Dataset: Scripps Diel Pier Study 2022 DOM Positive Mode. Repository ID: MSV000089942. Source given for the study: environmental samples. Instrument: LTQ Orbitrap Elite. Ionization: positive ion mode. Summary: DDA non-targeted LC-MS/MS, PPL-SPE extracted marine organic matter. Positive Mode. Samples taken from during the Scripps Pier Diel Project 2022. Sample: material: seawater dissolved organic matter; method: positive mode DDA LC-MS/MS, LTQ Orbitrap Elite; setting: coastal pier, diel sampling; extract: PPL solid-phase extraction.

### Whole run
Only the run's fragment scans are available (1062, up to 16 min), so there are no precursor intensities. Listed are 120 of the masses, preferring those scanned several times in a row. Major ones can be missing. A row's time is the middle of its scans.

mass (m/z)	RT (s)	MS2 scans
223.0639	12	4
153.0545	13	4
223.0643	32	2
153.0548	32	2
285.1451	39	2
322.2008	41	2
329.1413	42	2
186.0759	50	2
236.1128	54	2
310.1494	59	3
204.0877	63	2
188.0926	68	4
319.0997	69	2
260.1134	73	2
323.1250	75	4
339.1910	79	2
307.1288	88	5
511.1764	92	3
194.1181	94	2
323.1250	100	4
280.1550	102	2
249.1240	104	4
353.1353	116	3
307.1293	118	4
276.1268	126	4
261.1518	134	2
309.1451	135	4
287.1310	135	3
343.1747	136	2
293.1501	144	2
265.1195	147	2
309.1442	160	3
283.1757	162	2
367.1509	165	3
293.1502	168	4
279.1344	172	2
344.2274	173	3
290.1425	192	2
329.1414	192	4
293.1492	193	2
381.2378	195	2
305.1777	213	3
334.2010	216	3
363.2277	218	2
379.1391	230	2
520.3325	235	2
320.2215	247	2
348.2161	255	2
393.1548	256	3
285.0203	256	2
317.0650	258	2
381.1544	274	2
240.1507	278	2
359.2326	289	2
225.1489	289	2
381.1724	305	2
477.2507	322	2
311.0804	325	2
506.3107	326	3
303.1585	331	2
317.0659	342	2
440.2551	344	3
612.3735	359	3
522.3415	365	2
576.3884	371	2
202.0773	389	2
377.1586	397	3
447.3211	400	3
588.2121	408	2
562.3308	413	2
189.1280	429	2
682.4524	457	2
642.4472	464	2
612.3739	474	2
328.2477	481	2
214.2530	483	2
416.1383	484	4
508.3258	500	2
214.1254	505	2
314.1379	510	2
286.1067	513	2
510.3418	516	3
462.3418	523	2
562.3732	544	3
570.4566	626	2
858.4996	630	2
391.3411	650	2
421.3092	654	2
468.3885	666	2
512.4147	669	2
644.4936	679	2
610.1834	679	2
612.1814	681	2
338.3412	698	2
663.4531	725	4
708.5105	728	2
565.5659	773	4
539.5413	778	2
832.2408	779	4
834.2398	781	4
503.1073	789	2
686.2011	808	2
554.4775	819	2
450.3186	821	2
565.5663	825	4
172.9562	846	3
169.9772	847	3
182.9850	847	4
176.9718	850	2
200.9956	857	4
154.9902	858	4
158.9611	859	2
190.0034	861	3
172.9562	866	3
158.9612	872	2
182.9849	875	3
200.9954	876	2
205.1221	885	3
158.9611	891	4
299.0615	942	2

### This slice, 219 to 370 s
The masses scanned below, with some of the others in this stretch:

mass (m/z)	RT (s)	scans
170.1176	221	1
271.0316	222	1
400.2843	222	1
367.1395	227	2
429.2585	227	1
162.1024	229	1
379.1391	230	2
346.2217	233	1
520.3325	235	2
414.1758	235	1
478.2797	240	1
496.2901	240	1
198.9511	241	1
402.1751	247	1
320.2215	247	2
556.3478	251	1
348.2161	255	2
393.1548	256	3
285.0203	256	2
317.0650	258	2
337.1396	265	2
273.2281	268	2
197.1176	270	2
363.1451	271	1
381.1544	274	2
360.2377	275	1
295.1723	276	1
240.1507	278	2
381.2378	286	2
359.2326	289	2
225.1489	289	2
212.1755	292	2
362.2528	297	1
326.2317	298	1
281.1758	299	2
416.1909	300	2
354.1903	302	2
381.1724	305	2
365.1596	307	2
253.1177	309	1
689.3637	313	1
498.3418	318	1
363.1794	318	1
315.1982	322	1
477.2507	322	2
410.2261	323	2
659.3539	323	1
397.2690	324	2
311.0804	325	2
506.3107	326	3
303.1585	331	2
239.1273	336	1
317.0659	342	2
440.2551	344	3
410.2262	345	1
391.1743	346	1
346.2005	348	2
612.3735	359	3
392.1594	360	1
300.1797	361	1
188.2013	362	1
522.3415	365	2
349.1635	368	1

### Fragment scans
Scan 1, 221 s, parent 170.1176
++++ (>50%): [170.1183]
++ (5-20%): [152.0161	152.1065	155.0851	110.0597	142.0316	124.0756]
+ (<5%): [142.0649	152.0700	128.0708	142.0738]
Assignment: Ion formula probably C9H16NO2+.

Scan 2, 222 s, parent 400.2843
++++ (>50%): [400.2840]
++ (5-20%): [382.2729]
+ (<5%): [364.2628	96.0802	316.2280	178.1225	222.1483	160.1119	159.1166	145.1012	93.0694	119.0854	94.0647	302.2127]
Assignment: The ion is C25H38NO3+. (p = 1.00).
Fragment ions: 400.2840 C25H38NO3+ (precursor) | 382.2729 C25H36NO2+ (loss of H2O) | 364.2628 C25H34NO+ (loss of 2 H2O) | 222.1483 C13H20NO2+ | 178.1225 C11H16NO+ | 160.1119 C11H14N+ | 159.1166 C12H15+ | 145.1012 C11H13+ | 119.0854 C9H11+ | 96.0802 C6H10N+ | 94.0647 C6H8N+ | 93.0694 C7H9+

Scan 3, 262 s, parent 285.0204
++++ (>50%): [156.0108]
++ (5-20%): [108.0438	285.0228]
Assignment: Likely Sulfachloropyridazine, Nc1ccc(S(=O)(=O)Nc2ccc(Cl)nn2)cc1 or a close isomer (C10H9ClN4O2S, [M+H]+). (p = 0.90). Likely class: Benzene and substituted derivatives.
Fragment ions: 285.0228 C10H10ClN4O2S+ (precursor) | 156.0108 C6H6NO2S+ | 108.0438 C6H6NO+

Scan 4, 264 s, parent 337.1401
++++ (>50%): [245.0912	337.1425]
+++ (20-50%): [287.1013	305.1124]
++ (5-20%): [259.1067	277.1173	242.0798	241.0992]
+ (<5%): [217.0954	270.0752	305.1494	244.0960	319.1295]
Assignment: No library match. Ranked ion formulas (unconfirmed): C16H21N2O6+, score 0.44. Mass differences fit CH4O to 305.1124, C2H4O2 to 277.1173.

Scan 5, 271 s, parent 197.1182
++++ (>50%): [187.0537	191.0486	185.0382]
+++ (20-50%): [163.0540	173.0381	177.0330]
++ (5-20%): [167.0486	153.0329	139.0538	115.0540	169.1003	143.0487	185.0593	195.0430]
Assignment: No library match. Formula: undetermined. Small ions: 169.1003 C13H13+.

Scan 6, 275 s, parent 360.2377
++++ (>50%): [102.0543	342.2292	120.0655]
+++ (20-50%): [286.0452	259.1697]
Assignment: Likely formula C18H33NO6 ([M+H]+, ion C18H34NO6+). (p = 0.96).
Fragment ions: 120.0655 C4H10NO3+ | 102.0543 C4H8NO2+
Chance of each structure for C18H33NO6 [M+H]+: 0.10 CC(O)C(NC(=O)CCCCCCCCCCCCC(=O)O)C(=O)O (in silico) | 0.90 other

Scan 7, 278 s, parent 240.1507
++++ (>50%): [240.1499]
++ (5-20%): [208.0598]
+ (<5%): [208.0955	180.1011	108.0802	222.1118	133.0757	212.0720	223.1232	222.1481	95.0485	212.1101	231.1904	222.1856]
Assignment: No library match. Formula: undetermined. Mass differences fit NH3 to 223.1232. Small ions: 133.0757 C8H9N2+, 108.0802 C7H10N+.

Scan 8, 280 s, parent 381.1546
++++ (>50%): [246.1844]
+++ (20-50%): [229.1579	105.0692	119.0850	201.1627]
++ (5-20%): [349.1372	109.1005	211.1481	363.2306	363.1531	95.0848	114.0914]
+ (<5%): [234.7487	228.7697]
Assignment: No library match. Formula: undetermined. Small ions: 119.0850 C9H11+, 114.0914 C6H12NO+, 109.1005 C8H13+, 105.0692 C8H9+, 95.0848 C7H11+.

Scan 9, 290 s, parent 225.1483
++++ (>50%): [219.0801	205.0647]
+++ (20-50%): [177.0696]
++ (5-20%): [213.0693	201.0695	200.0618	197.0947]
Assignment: Ion formula probably C13H21O3+. The call may need more than this one scan.

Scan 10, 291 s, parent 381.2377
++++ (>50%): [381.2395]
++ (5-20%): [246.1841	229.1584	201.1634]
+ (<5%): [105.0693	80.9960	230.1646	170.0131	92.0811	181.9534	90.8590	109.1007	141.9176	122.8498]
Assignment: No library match. Ranked ion formulas (unconfirmed): C20H33N2O5+, score 0.39. Small ions: 109.1007 C8H13+, 105.0693 C8H9+.

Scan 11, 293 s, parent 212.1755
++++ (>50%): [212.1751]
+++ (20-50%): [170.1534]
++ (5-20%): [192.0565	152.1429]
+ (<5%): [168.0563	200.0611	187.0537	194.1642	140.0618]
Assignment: Ion formula probably C11H22N3O+. (p = 0.63).
Fragment ions: 212.1751 C11H22N3O+ (precursor) | 194.1642 C11H20N3+ (loss of H2O) | 170.1534 C10H20NO+ (loss of CH2N2) | 152.1429 C10H18N+ (loss of CH4N2O)

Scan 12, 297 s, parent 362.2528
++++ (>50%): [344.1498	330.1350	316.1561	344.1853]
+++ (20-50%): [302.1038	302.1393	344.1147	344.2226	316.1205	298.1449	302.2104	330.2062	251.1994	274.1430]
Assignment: Ion formula probably C18H36NO6+. The call may need more than this one scan.

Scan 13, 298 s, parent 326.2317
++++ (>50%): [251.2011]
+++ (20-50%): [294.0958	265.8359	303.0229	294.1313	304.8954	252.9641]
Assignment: The ion is C18H32NO4+. A better scan would help confirm this.

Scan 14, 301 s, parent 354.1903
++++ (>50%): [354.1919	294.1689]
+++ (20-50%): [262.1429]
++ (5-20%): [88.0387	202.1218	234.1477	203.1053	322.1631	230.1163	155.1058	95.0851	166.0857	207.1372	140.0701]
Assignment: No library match. Ranked ion formulas (unconfirmed): C18H28NO6+, score 0.78. Under C18H28NO6+: fragments: 322.1631 C17H24NO5+, 294.1689 C16H24NO4+, 262.1429 C15H20NO3+, 234.1477 C14H20NO2+, 207.1372 C13H19O2+, 203.1053 C13H15O2+, 202.1218 C13H16NO+, 166.0857 C9H12NO2+, 155.1058 C9H15O2+, 95.0851 C7H11+. Mass differences fit CH4O to 322.1631, C2H4O2 to 294.1689.

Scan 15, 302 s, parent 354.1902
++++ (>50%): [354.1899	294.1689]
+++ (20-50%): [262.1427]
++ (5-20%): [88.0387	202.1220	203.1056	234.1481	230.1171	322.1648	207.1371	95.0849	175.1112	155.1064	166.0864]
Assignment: Likely formula C18H27NO6 ([M+H]+, ion C18H28NO6+). (p = 0.94).
Fragment ions: 354.1899 C18H28NO6+ (precursor) | 294.1689 C16H24NO4+ (loss of C2H4O2) | 262.1427 C15H20NO3+ (loss of C3H8O3) | 234.1481 C14H20NO2+ | 207.1371 C13H19O2+ | 203.1056 C13H15O2+ | 202.1220 C13H16NO+ | 175.1112 C12H15O+ | 166.0864 C9H12NO2+ | 155.1064 C9H15O2+ | 95.0849 C7H11+ | 88.0387 C3H6NO2+
Chance of each structure for C18H27NO6 [M+H]+: 0.14 COC(=O)CC1C(C(C)=CC=CC(C)C(=O)OC)CNC1C(=O)OC (in silico) | 0.86 other

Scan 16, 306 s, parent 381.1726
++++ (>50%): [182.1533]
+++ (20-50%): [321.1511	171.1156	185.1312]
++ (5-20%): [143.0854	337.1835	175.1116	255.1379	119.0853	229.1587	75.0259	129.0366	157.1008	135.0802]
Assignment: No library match. Formula: undetermined. Mass differences fit C2H4O2 to 321.1511. Small ions: 171.1156 C13H15+, 157.1008 C12H13+, 143.0854 C11H11+, 135.0802 C9H11O+, 119.0853 C9H11+.

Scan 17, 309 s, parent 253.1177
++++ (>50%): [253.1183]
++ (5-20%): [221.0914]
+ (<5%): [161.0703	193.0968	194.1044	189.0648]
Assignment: Likely formula C12H16N2O4 ([M+H]+, ion C12H17N2O4+). (p = 0.98). Likely class: Benzene and substituted derivatives.
Fragment ions: 253.1183 C12H17N2O4+ (precursor) | 221.0914 C11H13N2O3+ (loss of CH4O) | 194.1044 C10H14N2O2+• | 193.0968 C10H13N2O2+ (loss of C2H4O2) | 189.0648 C10H9N2O2+ | 161.0703 C9H9N2O+ (loss of C3H8O3)
Chance of each structure for C12H16N2O4 [M+H]+: 0.11 COC(=O)Nc1cc(C)c(NC(=O)OC)cc1C (in silico) | 0.07 methyl 3-[5-(3-methoxy-3-oxopropyl)pyrazin-2-yl]propanoate, COC(=O)CCc1cnc(CCC(=O)OC)cn1 | 0.03 COC(=O)CCc1cnc(CCC(=O)OC)nc1 | 0.79 other

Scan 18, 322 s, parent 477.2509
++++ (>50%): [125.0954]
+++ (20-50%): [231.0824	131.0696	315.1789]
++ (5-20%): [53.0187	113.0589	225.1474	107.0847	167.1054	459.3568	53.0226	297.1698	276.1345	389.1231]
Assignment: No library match. Formula: undetermined. Small ions: 131.0696 C6H11O3+, 125.0954 C8H13O+, 113.0589 C6H9O2+, 107.0847 C8H11+.

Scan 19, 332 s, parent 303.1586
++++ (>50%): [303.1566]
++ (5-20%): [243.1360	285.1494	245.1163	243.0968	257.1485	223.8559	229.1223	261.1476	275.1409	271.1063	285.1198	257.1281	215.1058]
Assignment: The ion is C18H23O4+.

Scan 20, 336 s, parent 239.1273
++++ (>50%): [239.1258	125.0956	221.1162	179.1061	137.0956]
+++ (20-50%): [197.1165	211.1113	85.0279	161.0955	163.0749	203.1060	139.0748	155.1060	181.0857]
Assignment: Likely formula C13H18O4 ([M+H]+, ion C13H19O4+). (p = 0.93).
Fragment ions: 239.1258 C13H19O4+ (precursor) | 221.1162 C13H17O3+ (loss of H2O) | 203.1060 C13H15O2+ (loss of 2 H2O) | 197.1165 C11H17O3+ (loss of C2H2O) | 181.0857 C10H13O3+ (loss of C3H6O) | 179.1061 C11H15O2+ (loss of C2H4O2) | 163.0749 C10H11O2+ (loss of C3H8O2) | 161.0955 C11H13O+ (loss of C2H6O3) | 155.1060 C9H15O2+ (loss of C4H4O2) | 139.0748 C8H11O2+ | 137.0956 C9H13O+ | 125.0956 C8H13O+ | 85.0279 C4H5O2+

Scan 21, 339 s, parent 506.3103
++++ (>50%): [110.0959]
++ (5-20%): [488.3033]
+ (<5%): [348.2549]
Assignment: Ion formula probably C28H44NO7+. A better scan would help confirm this. (p = 0.81).
Fragment ions: 110.0959 C7H12N+

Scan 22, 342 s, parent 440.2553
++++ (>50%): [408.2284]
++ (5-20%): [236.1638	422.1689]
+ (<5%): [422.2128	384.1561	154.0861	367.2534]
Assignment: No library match. Ranked ion formulas (unconfirmed): C23H39NO5P+, score 0.51. If right, neutral C23H38NO5P, [M+H]+. Under C23H39NO5P+: fragment formulas: 408.2284 C22H35NO4P+, 236.1638 C14H22NO2+. Mass differences fit CH4O to 408.2284.

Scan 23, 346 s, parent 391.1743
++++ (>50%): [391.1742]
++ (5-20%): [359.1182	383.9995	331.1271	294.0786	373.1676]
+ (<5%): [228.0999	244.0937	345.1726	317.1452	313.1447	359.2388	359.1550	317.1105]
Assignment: Likely formula C21H26O7 ([M+H]+, ion C21H27O7+).

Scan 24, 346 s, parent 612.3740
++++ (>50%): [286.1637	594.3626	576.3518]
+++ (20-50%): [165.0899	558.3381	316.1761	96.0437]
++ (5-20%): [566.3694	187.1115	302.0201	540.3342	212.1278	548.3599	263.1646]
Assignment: Ion formula probably C32H54NO10+. (p = 0.86).
Fragment ions: 594.3626 C32H52NO9+ (loss of H2O) | 576.3518 C32H50NO8+ (loss of 2 H2O) | 286.1637 C14H24NO5+ | 212.1278 C11H18NO3+ | 187.1115 C13H15O+ | 165.0899 C10H13O2+ | 96.0437 C5H6NO+

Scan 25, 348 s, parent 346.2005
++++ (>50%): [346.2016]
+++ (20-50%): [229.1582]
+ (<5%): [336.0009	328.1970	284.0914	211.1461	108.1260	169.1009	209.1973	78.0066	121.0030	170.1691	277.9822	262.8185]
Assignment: Ion formula probably C20H28NO4+. (p = 0.81).
Fragment ions: 346.2016 C20H28NO4+ (precursor) | 229.1582 C16H21O+ | 169.1009 C13H13+

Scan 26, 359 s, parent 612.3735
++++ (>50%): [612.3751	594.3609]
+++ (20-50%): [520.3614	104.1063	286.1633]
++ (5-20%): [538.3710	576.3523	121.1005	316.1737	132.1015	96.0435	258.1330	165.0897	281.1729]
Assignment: The ion is best explained as C32H54NO10+.
Fragment ions: 612.3751 C32H54NO10+ (precursor) | 594.3609 C32H52NO9+ (loss of H2O) | 576.3523 C32H50NO8+ (loss of 2 H2O) | 538.3710 C30H52NO7+ (loss of C2H2O3) | 520.3614 C30H50NO6+ (loss of C2H4O4) | 316.1737 C15H26NO6+ | 286.1633 C14H24NO5+ | 281.1729 C16H25O4+ | 258.1330 C12H20NO5+ | 165.0897 C10H13O2+ | 132.1015 C6H14NO2+ | 121.1005 C9H13+ | 104.1063 C5H14NO+ | 96.0435 C5H6NO+

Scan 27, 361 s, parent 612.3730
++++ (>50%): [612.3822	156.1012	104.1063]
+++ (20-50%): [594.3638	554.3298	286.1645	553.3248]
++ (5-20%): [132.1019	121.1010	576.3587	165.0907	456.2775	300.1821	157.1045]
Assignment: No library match. Formula: undetermined. Small ions: 165.0907 C10H13O2+, 156.1012 C8H14NO2+, 121.1010 C9H13+, 104.1063 C5H14NO+.

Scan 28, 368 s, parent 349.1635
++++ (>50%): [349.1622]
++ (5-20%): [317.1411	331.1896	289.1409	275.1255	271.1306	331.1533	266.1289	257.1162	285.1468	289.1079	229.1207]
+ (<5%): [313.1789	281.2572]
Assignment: The ion is C19H25O6+.

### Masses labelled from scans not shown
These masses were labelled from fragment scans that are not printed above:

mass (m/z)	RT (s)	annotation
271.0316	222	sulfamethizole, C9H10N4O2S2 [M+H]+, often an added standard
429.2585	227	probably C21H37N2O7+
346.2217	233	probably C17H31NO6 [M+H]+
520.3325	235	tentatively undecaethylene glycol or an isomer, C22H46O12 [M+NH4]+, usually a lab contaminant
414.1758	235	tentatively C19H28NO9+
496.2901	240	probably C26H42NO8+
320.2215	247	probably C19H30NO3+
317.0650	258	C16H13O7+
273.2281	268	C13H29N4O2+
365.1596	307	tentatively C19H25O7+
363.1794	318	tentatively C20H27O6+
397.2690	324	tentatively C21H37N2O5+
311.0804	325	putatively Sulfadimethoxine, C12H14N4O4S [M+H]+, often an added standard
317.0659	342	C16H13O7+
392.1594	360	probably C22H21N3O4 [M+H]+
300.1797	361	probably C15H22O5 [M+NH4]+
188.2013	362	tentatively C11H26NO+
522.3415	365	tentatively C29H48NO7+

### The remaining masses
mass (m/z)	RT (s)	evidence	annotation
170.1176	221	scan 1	tentatively C9H16NO2+
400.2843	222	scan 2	C25H38NO3+
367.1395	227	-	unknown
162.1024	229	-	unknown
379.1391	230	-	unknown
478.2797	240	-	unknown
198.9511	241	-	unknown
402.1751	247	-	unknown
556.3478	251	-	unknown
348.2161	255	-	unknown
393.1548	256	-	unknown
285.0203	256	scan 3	likely Sulfachloropyridazine or an isomer, C10H9ClN4O2S [M+H]+, often an added standard
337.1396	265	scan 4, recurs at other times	unknown (perhaps background, or a peak's tail)
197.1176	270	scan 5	unknown
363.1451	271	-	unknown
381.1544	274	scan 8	unknown
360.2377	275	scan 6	probably C18H33NO6 [M+H]+
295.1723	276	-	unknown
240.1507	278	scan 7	unknown
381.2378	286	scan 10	unknown
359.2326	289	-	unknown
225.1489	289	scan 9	tentatively C13H21O3+
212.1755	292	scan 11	tentatively C11H22N3O+
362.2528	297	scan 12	tentatively C18H36NO6+
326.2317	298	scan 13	probably C18H32NO4+
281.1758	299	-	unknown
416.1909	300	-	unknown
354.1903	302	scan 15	probably C18H27NO6 [M+H]+
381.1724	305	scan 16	unknown
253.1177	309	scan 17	probably C12H16N2O4 [M+H]+
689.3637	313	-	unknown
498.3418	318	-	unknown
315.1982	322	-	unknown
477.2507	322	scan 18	unknown
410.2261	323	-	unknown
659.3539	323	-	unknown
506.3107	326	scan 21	tentatively C28H44NO7+
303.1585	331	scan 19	probably C18H23O4+
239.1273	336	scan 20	probably C13H18O4 [M+H]+
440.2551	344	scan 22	unknown
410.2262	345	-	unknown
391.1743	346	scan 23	probably C21H26O7 [M+H]+
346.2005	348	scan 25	tentatively C20H28NO4+
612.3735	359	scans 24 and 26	tentatively C32H54NO10+
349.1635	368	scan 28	probably C19H25O6+